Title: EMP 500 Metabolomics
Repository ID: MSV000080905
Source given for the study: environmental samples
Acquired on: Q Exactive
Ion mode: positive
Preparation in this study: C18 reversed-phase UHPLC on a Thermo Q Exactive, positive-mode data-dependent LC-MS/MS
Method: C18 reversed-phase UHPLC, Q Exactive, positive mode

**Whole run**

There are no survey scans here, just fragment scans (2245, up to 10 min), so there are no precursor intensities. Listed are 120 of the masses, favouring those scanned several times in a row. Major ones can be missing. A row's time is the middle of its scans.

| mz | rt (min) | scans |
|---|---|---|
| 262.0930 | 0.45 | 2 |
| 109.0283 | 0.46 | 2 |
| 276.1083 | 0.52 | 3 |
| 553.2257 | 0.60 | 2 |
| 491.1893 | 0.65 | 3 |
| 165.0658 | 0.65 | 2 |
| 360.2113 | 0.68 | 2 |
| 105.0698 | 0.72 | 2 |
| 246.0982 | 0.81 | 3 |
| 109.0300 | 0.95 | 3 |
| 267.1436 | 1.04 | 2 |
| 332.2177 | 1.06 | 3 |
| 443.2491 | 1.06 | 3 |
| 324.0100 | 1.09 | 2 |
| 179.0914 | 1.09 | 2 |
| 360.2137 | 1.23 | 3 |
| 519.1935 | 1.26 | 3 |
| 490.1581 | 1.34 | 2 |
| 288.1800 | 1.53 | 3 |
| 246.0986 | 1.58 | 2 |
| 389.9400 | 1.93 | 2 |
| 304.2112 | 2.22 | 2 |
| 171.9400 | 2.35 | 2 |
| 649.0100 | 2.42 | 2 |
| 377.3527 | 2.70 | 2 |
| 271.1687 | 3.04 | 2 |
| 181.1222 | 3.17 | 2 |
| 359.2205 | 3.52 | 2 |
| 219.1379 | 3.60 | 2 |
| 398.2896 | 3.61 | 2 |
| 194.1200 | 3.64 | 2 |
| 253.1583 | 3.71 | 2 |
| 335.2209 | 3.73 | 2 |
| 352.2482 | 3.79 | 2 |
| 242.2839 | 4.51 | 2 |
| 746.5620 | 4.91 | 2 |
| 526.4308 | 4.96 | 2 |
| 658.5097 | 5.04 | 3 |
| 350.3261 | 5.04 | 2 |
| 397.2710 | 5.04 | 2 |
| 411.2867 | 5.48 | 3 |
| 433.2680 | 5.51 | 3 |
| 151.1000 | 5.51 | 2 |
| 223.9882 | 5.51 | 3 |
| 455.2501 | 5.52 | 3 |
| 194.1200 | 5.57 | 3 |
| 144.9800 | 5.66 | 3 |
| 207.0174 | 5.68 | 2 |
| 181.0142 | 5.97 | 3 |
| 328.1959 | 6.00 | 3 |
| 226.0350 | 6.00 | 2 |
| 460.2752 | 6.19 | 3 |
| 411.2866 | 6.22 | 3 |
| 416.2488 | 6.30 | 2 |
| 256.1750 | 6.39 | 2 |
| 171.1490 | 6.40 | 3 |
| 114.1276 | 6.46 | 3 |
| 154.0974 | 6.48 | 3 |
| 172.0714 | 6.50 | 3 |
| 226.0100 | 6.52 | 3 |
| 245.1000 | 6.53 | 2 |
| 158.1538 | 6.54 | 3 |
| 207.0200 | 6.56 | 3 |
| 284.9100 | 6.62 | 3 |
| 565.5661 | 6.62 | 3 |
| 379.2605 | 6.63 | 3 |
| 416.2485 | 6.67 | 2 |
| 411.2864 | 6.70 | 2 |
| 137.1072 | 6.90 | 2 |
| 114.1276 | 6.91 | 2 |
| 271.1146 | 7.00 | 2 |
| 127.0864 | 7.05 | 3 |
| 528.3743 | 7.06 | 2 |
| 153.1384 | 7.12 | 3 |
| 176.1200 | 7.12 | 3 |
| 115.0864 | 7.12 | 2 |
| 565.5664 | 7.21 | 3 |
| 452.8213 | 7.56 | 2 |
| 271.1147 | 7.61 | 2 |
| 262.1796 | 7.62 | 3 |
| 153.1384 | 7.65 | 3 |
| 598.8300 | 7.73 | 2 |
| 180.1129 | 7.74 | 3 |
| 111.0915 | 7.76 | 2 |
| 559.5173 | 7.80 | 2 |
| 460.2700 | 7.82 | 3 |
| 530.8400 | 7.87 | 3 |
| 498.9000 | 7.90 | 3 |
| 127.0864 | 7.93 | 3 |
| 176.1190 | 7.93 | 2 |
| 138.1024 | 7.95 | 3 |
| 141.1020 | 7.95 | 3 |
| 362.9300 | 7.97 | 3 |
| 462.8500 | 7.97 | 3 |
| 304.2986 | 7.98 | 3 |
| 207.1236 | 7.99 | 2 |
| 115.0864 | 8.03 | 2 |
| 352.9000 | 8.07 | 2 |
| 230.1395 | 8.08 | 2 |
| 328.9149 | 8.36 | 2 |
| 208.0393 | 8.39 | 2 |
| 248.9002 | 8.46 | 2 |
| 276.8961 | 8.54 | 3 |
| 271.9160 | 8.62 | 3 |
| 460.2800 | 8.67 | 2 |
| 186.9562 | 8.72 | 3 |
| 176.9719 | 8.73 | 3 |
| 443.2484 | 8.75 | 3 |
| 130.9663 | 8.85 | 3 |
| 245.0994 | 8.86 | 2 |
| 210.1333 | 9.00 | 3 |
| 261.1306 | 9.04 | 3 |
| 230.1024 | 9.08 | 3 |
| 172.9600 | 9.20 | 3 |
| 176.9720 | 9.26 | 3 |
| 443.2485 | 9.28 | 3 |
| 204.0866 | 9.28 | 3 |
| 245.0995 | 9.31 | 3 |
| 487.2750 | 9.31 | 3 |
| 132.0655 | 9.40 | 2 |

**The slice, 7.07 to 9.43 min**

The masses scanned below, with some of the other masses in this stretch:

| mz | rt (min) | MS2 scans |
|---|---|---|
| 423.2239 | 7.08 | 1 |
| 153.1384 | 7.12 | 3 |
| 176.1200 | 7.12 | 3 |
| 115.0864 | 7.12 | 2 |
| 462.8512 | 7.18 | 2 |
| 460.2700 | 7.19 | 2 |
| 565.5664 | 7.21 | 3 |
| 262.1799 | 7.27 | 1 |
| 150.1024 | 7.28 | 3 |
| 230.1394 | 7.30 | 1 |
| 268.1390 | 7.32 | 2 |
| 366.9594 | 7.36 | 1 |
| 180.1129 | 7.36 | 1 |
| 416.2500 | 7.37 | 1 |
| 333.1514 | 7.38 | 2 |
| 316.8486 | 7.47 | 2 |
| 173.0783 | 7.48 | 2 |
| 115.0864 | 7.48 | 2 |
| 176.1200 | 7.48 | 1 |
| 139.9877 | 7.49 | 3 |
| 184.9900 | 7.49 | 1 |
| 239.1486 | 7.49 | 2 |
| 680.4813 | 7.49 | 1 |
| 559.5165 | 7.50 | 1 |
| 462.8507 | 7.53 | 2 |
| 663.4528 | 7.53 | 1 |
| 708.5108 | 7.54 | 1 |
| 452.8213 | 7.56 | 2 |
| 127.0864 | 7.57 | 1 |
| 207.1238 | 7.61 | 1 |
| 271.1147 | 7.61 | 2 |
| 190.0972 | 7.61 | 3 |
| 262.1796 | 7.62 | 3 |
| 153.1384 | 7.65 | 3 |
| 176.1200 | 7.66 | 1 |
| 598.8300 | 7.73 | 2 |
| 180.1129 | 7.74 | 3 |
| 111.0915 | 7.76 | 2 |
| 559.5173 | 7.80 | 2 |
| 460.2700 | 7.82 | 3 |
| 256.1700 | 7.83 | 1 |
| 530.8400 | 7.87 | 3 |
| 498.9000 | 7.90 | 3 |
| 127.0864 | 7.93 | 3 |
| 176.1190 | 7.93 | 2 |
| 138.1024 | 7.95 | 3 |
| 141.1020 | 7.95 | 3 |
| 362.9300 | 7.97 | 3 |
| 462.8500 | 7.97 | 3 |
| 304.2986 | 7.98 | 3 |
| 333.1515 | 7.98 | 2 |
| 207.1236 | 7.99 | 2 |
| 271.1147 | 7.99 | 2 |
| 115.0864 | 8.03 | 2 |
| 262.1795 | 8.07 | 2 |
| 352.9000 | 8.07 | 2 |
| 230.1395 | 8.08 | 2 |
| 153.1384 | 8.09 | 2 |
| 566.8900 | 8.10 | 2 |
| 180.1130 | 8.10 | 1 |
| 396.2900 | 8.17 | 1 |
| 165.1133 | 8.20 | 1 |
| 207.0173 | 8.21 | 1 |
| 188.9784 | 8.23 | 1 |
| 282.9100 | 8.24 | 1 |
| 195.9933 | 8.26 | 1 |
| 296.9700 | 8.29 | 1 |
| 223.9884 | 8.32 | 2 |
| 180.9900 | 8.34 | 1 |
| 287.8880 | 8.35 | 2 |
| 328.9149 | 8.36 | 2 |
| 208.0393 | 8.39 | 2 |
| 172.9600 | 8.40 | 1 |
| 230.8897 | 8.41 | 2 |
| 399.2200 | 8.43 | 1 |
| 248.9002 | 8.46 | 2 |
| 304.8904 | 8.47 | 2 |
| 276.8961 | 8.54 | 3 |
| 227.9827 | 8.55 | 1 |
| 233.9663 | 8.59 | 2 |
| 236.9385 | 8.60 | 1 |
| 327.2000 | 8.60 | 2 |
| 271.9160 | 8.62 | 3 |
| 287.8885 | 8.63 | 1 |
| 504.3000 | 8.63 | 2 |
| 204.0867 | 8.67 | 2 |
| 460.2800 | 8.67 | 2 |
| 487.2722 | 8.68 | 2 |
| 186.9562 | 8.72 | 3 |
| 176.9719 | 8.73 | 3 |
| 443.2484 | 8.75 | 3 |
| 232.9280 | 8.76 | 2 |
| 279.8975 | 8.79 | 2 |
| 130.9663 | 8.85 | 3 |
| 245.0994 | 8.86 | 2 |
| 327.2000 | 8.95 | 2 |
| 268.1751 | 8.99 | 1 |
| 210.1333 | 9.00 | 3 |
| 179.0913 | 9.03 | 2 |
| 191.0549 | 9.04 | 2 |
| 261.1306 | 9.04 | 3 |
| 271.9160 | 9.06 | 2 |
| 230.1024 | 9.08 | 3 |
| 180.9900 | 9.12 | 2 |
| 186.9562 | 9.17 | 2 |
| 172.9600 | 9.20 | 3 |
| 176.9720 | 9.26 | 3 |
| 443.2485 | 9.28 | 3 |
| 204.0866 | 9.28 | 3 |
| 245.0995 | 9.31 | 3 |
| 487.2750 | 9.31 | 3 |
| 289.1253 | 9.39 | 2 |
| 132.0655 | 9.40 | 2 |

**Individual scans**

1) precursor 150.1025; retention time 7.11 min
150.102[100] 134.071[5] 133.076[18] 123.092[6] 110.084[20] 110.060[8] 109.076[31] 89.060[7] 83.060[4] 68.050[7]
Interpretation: Composition C8H12N3+; not identified further. Confidence 1.00.
Annotated peaks:
- m/z 68.050 C4H6N+ (loss of C4H6N2)
- m/z 83.060 C4H7N2+ (loss of C4H5N)
- m/z 109.076 C6H9N2+ (loss of C2H3N)
- m/z 123.092 C7H11N2+ (loss of HCN)
- m/z 133.076 C8H9N2+ (loss of NH3)
- m/z 134.071 C7H8N3+ (loss of CH4)
- m/z 150.102 precursor

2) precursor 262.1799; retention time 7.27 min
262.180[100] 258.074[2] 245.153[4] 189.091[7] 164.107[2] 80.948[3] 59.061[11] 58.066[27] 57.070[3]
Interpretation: Best ion formula, uncertain: C16H24NO2+. A better scan would help confirm this. Confidence 0.84.
Annotated peaks:
- m/z 57.070 C4H9+
- m/z 58.066 C3H8N+
- m/z 164.107 C10H14NO+ (loss of C6H10O)
- m/z 189.091 C12H13O2+ (loss of C4H11N)
- m/z 245.153 C16H21O2+ (loss of NH3)
- m/z 262.180 precursor

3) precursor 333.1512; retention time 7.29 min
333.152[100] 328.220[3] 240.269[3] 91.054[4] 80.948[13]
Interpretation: Composition C13H26NaO8+; not identified further. Another ion of the same compound would help confirm this.

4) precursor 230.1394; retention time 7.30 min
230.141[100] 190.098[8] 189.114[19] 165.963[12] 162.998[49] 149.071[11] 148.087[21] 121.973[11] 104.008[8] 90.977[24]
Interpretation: Best ion formula, uncertain: C12H16N5+. A better scan would help confirm this.

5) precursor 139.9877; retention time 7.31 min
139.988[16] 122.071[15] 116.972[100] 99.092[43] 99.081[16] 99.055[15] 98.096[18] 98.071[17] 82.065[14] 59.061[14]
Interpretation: Likely nickel adduct ion: NiC4H6N2+. Confidence 0.60.

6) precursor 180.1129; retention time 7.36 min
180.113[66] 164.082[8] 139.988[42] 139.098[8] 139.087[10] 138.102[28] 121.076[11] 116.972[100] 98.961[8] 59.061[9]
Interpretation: Likely formula C9H13N3O ([M+H]+, ion C9H14N3O+).

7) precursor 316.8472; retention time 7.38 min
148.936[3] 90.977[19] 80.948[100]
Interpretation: Likely inorganic or metal-containing ion. Confidence 0.80.

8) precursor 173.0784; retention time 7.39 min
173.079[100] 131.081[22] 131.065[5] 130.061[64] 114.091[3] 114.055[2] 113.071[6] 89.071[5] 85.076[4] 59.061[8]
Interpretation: Small ions: 131.081 C5H11N2O2+, 113.071 C5H9N2O+.

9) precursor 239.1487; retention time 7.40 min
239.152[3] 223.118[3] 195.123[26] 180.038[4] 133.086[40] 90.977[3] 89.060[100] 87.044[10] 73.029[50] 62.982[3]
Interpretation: [M+H]+ of C10H22O6, probably pentaethylene glycol, OCCOCCOCCOCCOCCO. Confidence 0.88.
Annotated peaks:
- m/z 73.029 C3H5O2+
- m/z 87.044 C4H7O2+
- m/z 89.060 C4H9O2+ (piece *CCOCCO)
- m/z 133.086 C6H13O3+ (piece *CCOCCOCCO)
- m/z 195.123 C8H19O5+ (loss of C2H4O)
Candidates for C10H22O6 [M+H]+, with the chance of each:
- pentaethylene glycol, OCCOCCOCCOCCOCCO, p=0.88
- none of these, p=0.12

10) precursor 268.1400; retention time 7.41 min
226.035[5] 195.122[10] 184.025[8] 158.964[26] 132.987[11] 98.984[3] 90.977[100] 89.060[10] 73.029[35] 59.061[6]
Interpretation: Small ions: 89.060 C4H9O2+, 73.029 C3H5O2+, 59.061 C2H7N2+.

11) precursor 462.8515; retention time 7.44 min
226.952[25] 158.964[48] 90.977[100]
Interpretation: Likely salt cluster ion: C4H8O10Cl2Na6K+. Confidence 0.87.

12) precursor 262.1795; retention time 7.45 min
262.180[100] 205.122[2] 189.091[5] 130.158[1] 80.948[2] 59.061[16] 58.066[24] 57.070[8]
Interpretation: Best ion formula, uncertain: C16H24NO2+. A better scan would help confirm this. Confidence 0.70.
Annotated peaks:
- m/z 57.070 C4H9+
- m/z 58.066 C3H8N+
- m/z 130.158 C8H20N+
- m/z 189.091 C12H13O2+ (loss of C4H11N)
- m/z 205.122 C13H17O2+ (loss of C3H7N)
- m/z 262.180 precursor
Candidates for C16H25NO3 [M+H-H2O]+, with the chance of each:
- Axomadol, COc1cccc(C2(O)CC(O)CCC2CN(C)C)c1, p=0.26
- none of these, p=0.74

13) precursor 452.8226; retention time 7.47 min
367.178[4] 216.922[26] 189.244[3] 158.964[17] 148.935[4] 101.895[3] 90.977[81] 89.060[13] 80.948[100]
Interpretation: Likely inorganic or metal-containing ion. Confidence 0.80.

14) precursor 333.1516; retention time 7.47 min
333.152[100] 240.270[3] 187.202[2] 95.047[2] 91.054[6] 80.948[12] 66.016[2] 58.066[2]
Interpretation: Composition C13H26NaO8+; not identified further. Another ion of the same compound would help confirm this.

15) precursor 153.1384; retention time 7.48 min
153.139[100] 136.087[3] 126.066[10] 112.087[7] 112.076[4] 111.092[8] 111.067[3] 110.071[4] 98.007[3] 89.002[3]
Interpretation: Best ion formula, uncertain: C9H17N2+.

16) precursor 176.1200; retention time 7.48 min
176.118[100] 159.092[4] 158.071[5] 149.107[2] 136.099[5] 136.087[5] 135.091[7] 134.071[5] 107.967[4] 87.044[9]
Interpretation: Best ion formula, uncertain: C10H14N3+. Confidence 0.84.
Annotated peaks:
- m/z 134.071 C7H8N3+ (loss of C3H6)
- m/z 135.091 C8H11N2+ (loss of C2H3N)
- m/z 136.087 C7H10N3+ (loss of C3H4)
- m/z 136.099 C8H12N2+•
- m/z 149.107 C9H13N2+ (loss of HCN)
- m/z 159.092 C10H11N2+ (loss of NH3)
- m/z 176.118 precursor

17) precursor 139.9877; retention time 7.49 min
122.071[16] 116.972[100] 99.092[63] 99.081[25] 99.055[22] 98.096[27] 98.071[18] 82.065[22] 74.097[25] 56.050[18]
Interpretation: Likely inorganic or metal-containing ion. A better scan would help confirm this. Confidence 0.78.

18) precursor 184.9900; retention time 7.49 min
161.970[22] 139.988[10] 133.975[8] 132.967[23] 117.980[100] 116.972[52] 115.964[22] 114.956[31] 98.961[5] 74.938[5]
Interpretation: Likely inorganic or metal-containing ion. Confidence 0.80.

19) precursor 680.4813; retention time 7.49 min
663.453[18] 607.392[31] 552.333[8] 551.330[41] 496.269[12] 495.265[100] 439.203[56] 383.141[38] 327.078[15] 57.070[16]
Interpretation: [M+NH4]+ of C42H63O4P, probably Tris(2,4-di-tert-butylphenyl)phosphate, CC(C)(C)c1ccc(OP(=O)(Oc2ccc(C(C)(C)C)cc2C(C)(C)C)Oc2ccc(C(C)(C)C)cc2C(C)(C)C)c(C(C)(C)C)c1. Confidence 0.86.
Annotated peaks:
- m/z 57.070 C4H9+ (piece *C(C)(C)C)
- m/z 327.078 C18H16O4P+
- m/z 383.141 C22H24O4P+
- m/z 439.203 C26H32O4P+
- m/z 495.265 C30H40O4P+
- m/z 551.330 C34H48O4P+
- m/z 607.392 C38H56O4P+ (loss of C4H11N)
- m/z 663.453 C42H64O4P+ (loss of NH3)
Candidates for C42H63O4P [M+NH4]+, with the chance of each:
- Tris(2,4-di-tert-butylphenyl)phosphate, CC(C)(C)c1ccc(OP(=O)(Oc2ccc(C(C)(C)C)cc2C(C)(C)C)Oc2ccc(C(C)(C)C)cc2C(C)(C)C)c(C(C)(C)C)c1, p=0.86
- none of these, p=0.14

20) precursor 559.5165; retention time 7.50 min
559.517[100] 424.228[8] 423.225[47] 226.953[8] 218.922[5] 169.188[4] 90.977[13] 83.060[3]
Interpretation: Composition C34H68N2NaO2+; not identified further. Another ion of the same compound would help confirm this.

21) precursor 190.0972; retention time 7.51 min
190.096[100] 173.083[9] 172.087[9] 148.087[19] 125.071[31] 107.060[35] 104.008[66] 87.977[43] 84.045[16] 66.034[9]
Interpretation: Best ion formula, uncertain: C10H12N3O+.

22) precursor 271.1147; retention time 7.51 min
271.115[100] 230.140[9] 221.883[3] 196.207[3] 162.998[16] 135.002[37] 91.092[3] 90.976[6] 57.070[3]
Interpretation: Likely inorganic or metal-containing ion. A better scan would help confirm this. Confidence 0.78.

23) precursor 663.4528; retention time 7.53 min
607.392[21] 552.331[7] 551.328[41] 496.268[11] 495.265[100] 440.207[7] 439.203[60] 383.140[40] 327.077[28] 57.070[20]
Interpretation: Appears at about the same time as scan 19, and together they fit one molecule, C42H63O4P, as [M+NH4]+ there and [M+H]+ here. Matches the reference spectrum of Tris(2,4-di-tert-butylphenyl)phosphate. Formula C42H63O4P, ion [M+H]+, structure CC(C)(C)c1ccc(OP(=O)(Oc2ccc(C(C)(C)C)cc2C(C)(C)C)Oc2ccc(C(C)(C)C)cc2C(C)(C)C)c(C(C)(C)C)c1.
Annotated peaks:
- m/z 327.077 C18H16O4P+
- m/z 383.140 C22H24O4P+
- m/z 439.203 C26H32O4P+
- m/z 495.265 C30H40O4P+
- m/z 551.328 C34H48O4P+
- m/z 607.392 C38H56O4P+ (loss of C4H8)

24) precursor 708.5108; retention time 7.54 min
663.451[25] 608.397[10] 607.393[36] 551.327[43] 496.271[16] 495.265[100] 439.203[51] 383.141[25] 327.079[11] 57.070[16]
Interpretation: Small ions: 57.070 C4H9+. Formula candidates: C44H71NO4P+ 0.12.

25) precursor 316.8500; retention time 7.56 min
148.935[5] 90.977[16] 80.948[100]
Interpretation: Likely inorganic or metal-containing ion. Confidence 0.80.

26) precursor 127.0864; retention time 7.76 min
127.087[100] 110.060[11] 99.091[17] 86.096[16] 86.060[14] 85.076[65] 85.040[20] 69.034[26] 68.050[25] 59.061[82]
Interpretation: Likely formula C6H10N2O ([M+H]+, ion C6H11N2O+). Confidence 0.92.
Annotated peaks:
- m/z 59.061 C2H7N2+ (loss of C4H4O)
- m/z 68.050 C4H6N+ (loss of C2H5NO)
- m/z 69.034 C4H5O+ (loss of C2H6N2)
- m/z 85.040 C3H5N2O+ (loss of C3H6)
- m/z 85.076 C4H9N2+ (loss of C2H2O)
- m/z 86.060 C4H8NO+ (loss of C2H3N)
- m/z 99.091 C5H11N2+ (loss of CO)
- m/z 110.060 C6H8NO+ (loss of NH3)
- m/z 127.087 precursor
Candidates for C6H10N2O [M+H]+, with the chance of each:
- 2,4-dimethyl-4,5-dihydro-1H-pyrimidin-6-one, CC1=NC(C)CC(=O)N1, p=0.45
- 2-methyl-1,4,5,6-tetrahydro-1,3-diazepin-7-one, CC1=NCCCC(=O)N1, p=0.06
- none of these, p=0.49

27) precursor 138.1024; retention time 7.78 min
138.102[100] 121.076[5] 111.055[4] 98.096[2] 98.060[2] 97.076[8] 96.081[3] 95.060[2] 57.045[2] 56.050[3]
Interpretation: Composition C7H12N3+; not identified further. Confidence 1.00.
Annotated peaks:
- m/z 56.050 C3H6N+ (loss of C4H6N2)
- m/z 57.045 C2H5N2+ (loss of C5H7N)
- m/z 95.060 C5H7N2+ (loss of C2H5N)
- m/z 96.081 C6H10N+ (loss of CH2N2)
- m/z 97.076 C5H9N2+ (loss of C2H3N)
- m/z 98.096 C6H12N+ (loss of CN2)
- m/z 121.076 C7H9N2+ (loss of NH3)
- m/z 138.102 precursor

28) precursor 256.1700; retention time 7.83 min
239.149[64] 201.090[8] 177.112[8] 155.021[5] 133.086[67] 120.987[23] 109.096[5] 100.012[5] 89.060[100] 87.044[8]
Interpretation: Best ion formula, uncertain: C17H22NO+. This spectrum alone may not be enough to confirm it. Much of the strong signal is not assigned to this ion.

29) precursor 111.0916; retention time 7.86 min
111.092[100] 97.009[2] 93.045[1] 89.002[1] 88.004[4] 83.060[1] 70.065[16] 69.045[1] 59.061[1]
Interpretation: Composition C6H11N2+; not identified further. Confidence 1.00.
Annotated peaks:
- m/z 59.061 C2H7N2+ (loss of C4H4)
- m/z 69.045 C3H5N2+ (loss of C3H6)
- m/z 70.065 C4H8N+ (loss of C2H3N)
- m/z 83.060 C4H7N2+ (loss of C2H4)
- m/z 111.092 precursor

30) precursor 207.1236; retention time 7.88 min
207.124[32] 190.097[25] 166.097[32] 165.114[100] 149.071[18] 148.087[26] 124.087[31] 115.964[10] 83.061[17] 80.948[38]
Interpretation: Composition C10H15N4O+; not identified further. Confidence 1.00.
Annotated peaks:
- m/z 83.061 C4H7N2+
- m/z 124.087 C6H10N3+ (loss of C4H5NO)
- m/z 148.087 C8H10N3+ (loss of C2H5NO)
- m/z 149.071 C8H9N2O+ (loss of C2H6N2)
- m/z 165.114 C8H13N4+ (loss of C2H2O)
- m/z 166.097 C8H12N3O+ (loss of C2H3N)
- m/z 190.097 C10H12N3O+ (loss of NH3)
- m/z 207.124 precursor

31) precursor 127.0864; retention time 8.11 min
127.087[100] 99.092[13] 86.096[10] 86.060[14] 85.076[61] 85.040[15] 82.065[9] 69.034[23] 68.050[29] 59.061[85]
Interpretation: Likely formula C6H10N2O ([M+H]+, ion C6H11N2O+). Confidence 0.92.
Annotated peaks:
- m/z 59.061 C2H7N2+ (loss of C4H4O)
- m/z 68.050 C4H6N+ (loss of C2H5NO)
- m/z 69.034 C4H5O+ (loss of C2H6N2)
- m/z 82.065 C5H8N+ (loss of CH3NO)
- m/z 85.040 C3H5N2O+ (loss of C3H6)
- m/z 85.076 C4H9N2+ (loss of C2H2O)
- m/z 86.060 C4H8NO+ (loss of C2H3N)
- m/z 99.092 C5H11N2+ (loss of CO)
- m/z 127.087 precursor
Candidates for C6H10N2O [M+H]+, with the chance of each:
- 2,4-dimethyl-4,5-dihydro-1H-pyrimidin-6-one, CC1=NC(C)CC(=O)N1, p=0.45
- 2-methyl-1,4,5,6-tetrahydro-1,3-diazepin-7-one, CC1=NCCCC(=O)N1, p=0.06
- none of these, p=0.49

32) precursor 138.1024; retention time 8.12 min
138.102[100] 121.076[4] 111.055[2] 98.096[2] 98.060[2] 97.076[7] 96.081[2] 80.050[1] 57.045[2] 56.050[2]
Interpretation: Composition C7H12N3+; not identified further. Confidence 1.00.
Annotated peaks:
- m/z 56.050 C3H6N+ (loss of C4H6N2)
- m/z 57.045 C2H5N2+ (loss of C5H7N)
- m/z 80.050 C5H6N+ (loss of C2H6N2)
- m/z 96.081 C6H10N+ (loss of CH2N2)
- m/z 97.076 C5H9N2+ (loss of C2H3N)
- m/z 98.096 C6H12N+ (loss of CN2)
- m/z 121.076 C7H9N2+ (loss of NH3)
- m/z 138.102 precursor

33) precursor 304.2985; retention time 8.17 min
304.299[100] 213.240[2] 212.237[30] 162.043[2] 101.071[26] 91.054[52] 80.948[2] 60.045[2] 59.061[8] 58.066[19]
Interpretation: [M]+ of C21H38N: Benzododecinium, CCCCCCCCCCCC[N+](C)(C)Cc1ccccc1, or an isomer much like it. Confidence 0.95. Class: Benzene and substituted derivatives.
Annotated peaks:
- m/z 58.066 C3H8N+
- m/z 91.054 C7H7+
- m/z 212.237 C14H30N+ (loss of C7H8)
- m/z 304.299 precursor
Candidates for C21H38N [M]+, with the chance of each:
- Benzododecinium, CCCCCCCCCCCC[N+](C)(C)Cc1ccccc1, p=0.48
- none of these, p=0.52

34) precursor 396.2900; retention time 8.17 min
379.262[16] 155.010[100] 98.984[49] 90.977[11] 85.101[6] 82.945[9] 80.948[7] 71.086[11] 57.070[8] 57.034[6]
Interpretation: Small ions: 85.101 C6H13+, 71.086 C5H11+, 57.070 C4H9+, 57.034 C3H5O+.

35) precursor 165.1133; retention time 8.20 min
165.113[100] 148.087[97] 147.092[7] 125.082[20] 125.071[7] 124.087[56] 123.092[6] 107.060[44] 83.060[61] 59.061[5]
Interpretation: Composition C8H13N4+; not identified further. Confidence 1.00.
Annotated peaks:
- m/z 59.061 C2H7N2+
- m/z 83.060 C4H7N2+ (loss of C4H6N2)
- m/z 107.060 C6H7N2+ (loss of C2H6N2)
- m/z 123.092 C7H11N2+ (loss of CH2N2)
- m/z 124.087 C6H10N3+ (loss of C2H3N)
- m/z 125.082 C5H9N4+ (loss of C3H4)
- m/z 148.087 C8H10N3+ (loss of NH3)
- m/z 165.113 precursor

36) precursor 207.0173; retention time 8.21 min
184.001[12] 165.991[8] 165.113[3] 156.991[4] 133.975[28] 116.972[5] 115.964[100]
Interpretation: Likely inorganic or metal-containing ion. A better scan would help confirm this. Confidence 0.78.

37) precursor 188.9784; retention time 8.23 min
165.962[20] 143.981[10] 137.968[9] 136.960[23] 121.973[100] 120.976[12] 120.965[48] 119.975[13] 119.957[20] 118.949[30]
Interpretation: Likely inorganic or metal-containing ion. Confidence 0.80.

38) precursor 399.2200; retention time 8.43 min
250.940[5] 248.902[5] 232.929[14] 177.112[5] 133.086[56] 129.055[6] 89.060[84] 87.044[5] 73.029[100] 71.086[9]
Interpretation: Likely formula C17H34O10 ([M+H]+, ion C17H35O10+). Confidence 0.91.
Annotated peaks:
- m/z 71.086 C5H11+
- m/z 73.029 C3H5O2+
- m/z 87.044 C4H7O2+
- m/z 89.060 C4H9O2+
- m/z 129.055 C6H9O3+
- m/z 133.086 C6H13O3+
- m/z 177.112 C8H17O4+
Candidates for C17H34O10 [M+H]+, with the chance of each:
- O=COCCOCCOCCOCCOCCOCCOCCOCCO (in silico), p=0.17
- O=C(O)CCOCCOCCOCCOCCOCCOCCOCCO, p=0.15
- none of these, p=0.68

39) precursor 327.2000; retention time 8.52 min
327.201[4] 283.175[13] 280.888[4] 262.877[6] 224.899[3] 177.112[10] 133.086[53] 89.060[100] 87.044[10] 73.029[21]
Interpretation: [M+H]+ of C14H30O8: heptaethylene glycol, OCCOCCOCCOCCOCCOCCOCCO, or an isomer much like it. Confidence 0.96. Class: Organooxygen compounds.
Annotated peaks:
- m/z 73.029 C3H5O2+
- m/z 87.044 C4H7O2+
- m/z 89.060 C4H9O2+
- m/z 133.086 C6H13O3+
- m/z 177.112 C8H17O4+
- m/z 283.175 C12H27O7+ (loss of C2H4O)
- m/z 327.201 precursor
Candidates for C14H30O8 [M+H]+, with the chance of each:
- heptaethylene glycol, OCCOCCOCCOCCOCCOCCOCCO, p=0.49
- none of these, p=0.51

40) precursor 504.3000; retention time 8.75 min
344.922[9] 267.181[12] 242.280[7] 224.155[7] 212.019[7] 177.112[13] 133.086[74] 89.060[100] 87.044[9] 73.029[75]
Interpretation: Likely formula C21H42O12 ([M+NH4]+, ion C21H46NO12+). Confidence 0.92.
Annotated peaks:
- m/z 73.029 C3H5O2+
- m/z 87.044 C4H7O2+
- m/z 89.060 C4H9O2+
- m/z 133.086 C6H13O3+
- m/z 177.112 C8H17O4+
- m/z 212.019 C8H6NO6+
- m/z 267.181 C12H27O6+

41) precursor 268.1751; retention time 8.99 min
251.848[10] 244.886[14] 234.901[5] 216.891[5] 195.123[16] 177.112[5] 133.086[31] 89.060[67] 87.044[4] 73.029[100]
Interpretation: Likely formula C11H22O6 ([M+NH4]+, ion C11H26NO6+). Confidence 0.97.
Annotated peaks:
- m/z 73.029 C3H5O2+
- m/z 87.044 C4H7O2+
- m/z 89.060 C4H9O2+
- m/z 133.086 C6H13O3+
- m/z 177.112 C8H17O4+ (loss of C3H9NO2)
- m/z 195.123 C8H19O5+ (loss of C3H7NO)
Candidates for C11H22O6 [M+NH4]+, with the chance of each:
- CCOCCOCCOCCOCCOC=O (in silico), p=0.10
- 3-[2-[2-[2-(2-hydroxyethoxy)ethoxy]ethoxy]ethoxy]propanal, O=CCCOCCOCCOCCOCCO, p=0.09
- 2-[2-[2-[2-(oxiran-2-ylmethoxy)ethoxy]ethoxy]ethoxy]ethanol, OCCOCCOCCOCCOCC1CO1, p=0.04
- none of these, p=0.77

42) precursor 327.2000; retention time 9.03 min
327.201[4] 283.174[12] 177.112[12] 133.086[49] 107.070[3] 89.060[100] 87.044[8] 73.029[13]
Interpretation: [M+H]+ of C14H30O8: heptaethylene glycol, OCCOCCOCCOCCOCCOCCOCCO, or an isomer much like it. Confidence 0.96.
Annotated peaks:
- m/z 73.029 C3H5O2+
- m/z 87.044 C4H7O2+
- m/z 89.060 C4H9O2+
- m/z 133.086 C6H13O3+
- m/z 177.112 C8H17O4+
- m/z 283.174 C12H27O7+ (loss of C2H4O)
- m/z 327.201 precursor
Candidates for C14H30O8 [M+H]+, with the chance of each:
- heptaethylene glycol, OCCOCCOCCOCCOCCOCCOCCO, p=0.50
- none of these, p=0.50

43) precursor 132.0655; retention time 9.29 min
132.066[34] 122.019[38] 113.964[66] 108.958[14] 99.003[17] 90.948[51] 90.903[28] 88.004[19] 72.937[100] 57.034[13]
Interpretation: Best ion formula, uncertain: C5H10NO3+. Much of the strong signal is not assigned to this ion.

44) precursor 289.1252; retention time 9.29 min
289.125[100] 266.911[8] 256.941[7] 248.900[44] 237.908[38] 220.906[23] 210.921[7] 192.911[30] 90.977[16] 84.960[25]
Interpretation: Likely inorganic or metal-containing ion. Confidence 0.80.

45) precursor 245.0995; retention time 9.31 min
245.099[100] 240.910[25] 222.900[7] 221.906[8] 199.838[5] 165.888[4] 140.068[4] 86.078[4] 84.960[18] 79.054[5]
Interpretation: Likely inorganic or metal-containing ion. A better scan would help confirm this. Confidence 0.78.

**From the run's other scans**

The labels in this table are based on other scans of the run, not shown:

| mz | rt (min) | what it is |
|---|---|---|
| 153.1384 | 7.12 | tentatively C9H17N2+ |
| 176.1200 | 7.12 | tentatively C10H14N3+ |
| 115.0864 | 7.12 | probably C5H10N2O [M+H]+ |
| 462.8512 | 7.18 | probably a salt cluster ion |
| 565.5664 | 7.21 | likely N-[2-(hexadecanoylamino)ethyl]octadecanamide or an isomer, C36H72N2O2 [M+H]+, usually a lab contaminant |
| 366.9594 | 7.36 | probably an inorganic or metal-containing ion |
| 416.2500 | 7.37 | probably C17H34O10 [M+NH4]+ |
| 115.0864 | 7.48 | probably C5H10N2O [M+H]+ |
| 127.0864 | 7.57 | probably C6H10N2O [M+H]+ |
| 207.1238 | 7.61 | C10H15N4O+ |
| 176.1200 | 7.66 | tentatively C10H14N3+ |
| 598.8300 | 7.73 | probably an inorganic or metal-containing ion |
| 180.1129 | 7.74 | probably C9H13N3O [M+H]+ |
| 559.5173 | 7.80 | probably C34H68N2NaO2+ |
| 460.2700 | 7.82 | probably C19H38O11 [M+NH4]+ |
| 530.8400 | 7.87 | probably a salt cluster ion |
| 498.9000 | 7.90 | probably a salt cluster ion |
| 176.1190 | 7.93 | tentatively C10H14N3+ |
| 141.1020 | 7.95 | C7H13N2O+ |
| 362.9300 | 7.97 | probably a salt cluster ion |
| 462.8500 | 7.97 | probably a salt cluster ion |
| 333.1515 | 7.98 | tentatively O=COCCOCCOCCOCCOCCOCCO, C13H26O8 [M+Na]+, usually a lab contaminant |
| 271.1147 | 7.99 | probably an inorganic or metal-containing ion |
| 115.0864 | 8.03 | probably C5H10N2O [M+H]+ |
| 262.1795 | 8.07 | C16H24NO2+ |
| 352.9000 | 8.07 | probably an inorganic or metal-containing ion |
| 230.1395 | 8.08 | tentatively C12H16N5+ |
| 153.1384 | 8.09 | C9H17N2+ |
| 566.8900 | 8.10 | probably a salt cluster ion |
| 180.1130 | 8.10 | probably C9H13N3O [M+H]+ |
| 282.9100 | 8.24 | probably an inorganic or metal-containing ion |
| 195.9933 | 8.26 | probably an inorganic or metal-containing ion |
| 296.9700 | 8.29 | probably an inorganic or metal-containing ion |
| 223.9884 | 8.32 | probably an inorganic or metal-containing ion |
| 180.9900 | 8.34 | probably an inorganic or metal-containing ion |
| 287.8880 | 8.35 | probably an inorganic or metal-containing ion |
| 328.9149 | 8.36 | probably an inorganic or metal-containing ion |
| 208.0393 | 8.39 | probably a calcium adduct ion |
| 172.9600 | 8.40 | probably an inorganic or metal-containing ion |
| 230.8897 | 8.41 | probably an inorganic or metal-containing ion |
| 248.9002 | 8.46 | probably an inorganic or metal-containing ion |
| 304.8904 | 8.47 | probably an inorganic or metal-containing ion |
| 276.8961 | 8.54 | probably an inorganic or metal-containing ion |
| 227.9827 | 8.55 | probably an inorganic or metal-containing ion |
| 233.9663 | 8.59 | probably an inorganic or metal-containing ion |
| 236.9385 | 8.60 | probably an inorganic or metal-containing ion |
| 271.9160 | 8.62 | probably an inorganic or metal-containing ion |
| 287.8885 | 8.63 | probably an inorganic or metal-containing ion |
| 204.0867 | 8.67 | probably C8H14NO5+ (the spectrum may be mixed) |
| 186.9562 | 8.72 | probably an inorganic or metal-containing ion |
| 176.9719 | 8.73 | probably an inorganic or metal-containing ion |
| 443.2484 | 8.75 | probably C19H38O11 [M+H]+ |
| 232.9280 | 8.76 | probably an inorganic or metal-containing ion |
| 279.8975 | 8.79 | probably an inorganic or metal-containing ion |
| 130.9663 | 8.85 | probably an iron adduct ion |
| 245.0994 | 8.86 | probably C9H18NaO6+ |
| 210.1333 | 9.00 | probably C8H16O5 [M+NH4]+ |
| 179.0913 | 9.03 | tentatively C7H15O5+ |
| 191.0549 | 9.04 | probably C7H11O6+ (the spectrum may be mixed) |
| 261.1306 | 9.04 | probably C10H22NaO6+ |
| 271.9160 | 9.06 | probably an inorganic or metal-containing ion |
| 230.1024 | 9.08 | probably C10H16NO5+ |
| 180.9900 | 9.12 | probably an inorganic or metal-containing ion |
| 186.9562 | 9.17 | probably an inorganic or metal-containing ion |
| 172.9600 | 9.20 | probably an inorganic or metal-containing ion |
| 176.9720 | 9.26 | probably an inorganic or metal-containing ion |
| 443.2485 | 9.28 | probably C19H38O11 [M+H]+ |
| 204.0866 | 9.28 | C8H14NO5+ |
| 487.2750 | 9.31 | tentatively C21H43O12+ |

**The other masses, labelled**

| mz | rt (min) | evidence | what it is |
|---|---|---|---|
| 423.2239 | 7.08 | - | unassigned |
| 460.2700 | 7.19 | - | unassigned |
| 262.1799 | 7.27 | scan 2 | tentatively C16H24NO2+ |
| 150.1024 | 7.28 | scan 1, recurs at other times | C8H12N3+ (perhaps background, or a peak's tail) |
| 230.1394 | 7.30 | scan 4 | tentatively C12H16N5+ |
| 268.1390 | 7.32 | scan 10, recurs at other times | unassigned (perhaps background, or a peak's tail) |
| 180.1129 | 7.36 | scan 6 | probably C9H13N3O [M+H]+ |
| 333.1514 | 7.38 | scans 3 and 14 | probably C13H26NaO8+ |
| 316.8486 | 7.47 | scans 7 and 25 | probably an inorganic or metal-containing ion |
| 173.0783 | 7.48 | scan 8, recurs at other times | unassigned (perhaps background, or a peak's tail) |
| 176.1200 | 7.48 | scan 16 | tentatively C10H14N3+ |
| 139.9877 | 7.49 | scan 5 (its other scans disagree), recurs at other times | probably a nickel adduct ion (perhaps background, or a peak's tail) |
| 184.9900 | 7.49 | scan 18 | probably an inorganic or metal-containing ion |
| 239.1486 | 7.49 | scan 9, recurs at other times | likely pentaethylene glycol, C10H22O6 [M+H]+, usually a lab contaminant (perhaps background, or a peak's tail) |
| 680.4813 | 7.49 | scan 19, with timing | probably [M+NH4]+ of the molecule that gives 663.4528 (putatively Tris(2,4-di-tert-butylphenyl)phosphate), usually a lab contaminant |
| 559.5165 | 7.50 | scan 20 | probably C34H68N2NaO2+ |
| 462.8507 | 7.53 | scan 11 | probably a salt cluster ion |
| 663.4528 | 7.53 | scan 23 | putatively Tris(2,4-di-tert-butylphenyl)phosphate, C42H63O4P [M+H]+, usually a lab contaminant |
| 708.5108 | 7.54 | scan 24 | unassigned |
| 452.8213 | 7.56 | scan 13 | probably an inorganic or metal-containing ion |
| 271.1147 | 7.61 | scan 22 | probably an inorganic or metal-containing ion |
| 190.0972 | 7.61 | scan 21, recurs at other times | tentatively C10H12N3O+ (perhaps background, or a peak's tail) |
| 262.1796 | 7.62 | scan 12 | tentatively C16H24NO2+ |
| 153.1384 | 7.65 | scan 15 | tentatively C9H17N2+ |
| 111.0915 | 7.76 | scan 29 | C6H11N2+ |
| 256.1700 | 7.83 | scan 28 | tentatively C17H22NO+ (the spectrum may be mixed) |
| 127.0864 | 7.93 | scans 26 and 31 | probably C6H10N2O [M+H]+ |
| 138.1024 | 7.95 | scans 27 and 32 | C7H12N3+ |
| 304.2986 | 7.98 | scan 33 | Benzododecinium or an isomer, C21H38N [M]+, usually a lab contaminant |
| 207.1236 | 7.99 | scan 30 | C10H15N4O+ |
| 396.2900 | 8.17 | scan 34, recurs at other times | unassigned (perhaps background, or a peak's tail) |
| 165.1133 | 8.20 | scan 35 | C8H13N4+ |
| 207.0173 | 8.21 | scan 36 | probably an inorganic or metal-containing ion |
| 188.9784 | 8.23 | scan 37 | probably an inorganic or metal-containing ion |
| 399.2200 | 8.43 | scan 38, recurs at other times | probably C17H34O10 [M+H]+ (perhaps background, or a peak's tail) |
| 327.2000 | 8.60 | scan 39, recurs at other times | heptaethylene glycol or an isomer, C14H30O8 [M+H]+, usually a lab contaminant (perhaps background, or a peak's tail) |
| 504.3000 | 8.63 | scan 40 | probably C21H42O12 [M+NH4]+ |
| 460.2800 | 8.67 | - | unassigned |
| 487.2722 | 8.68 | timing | probably [M+H]+ of the molecule that gives 504.3000 (C21H42O12) |
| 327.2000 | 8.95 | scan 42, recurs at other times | heptaethylene glycol or an isomer, C14H30O8 [M+H]+, usually a lab contaminant (perhaps background, or a peak's tail) |
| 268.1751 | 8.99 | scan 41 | probably C11H22O6 [M+NH4]+ |
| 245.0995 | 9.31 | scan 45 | probably an inorganic or metal-containing ion |
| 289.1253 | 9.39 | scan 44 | probably an inorganic or metal-containing ion |
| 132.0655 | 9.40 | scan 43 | tentatively C5H10NO3+ (the spectrum may be mixed) |

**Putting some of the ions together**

- At 7.53 min, 2 masses probably come from one molecule, putatively Tris(2,4-di-tert-butylphenyl)phosphate (C42H63O4P), usually a lab contaminant: 663.4528 [M+H]+ and 680.4813 [M+NH4]+.
- At 8.63 min, 2 masses probably come from one molecule, C21H42O12: 504.3000 [M+NH4]+ and 487.2722 [M+H]+.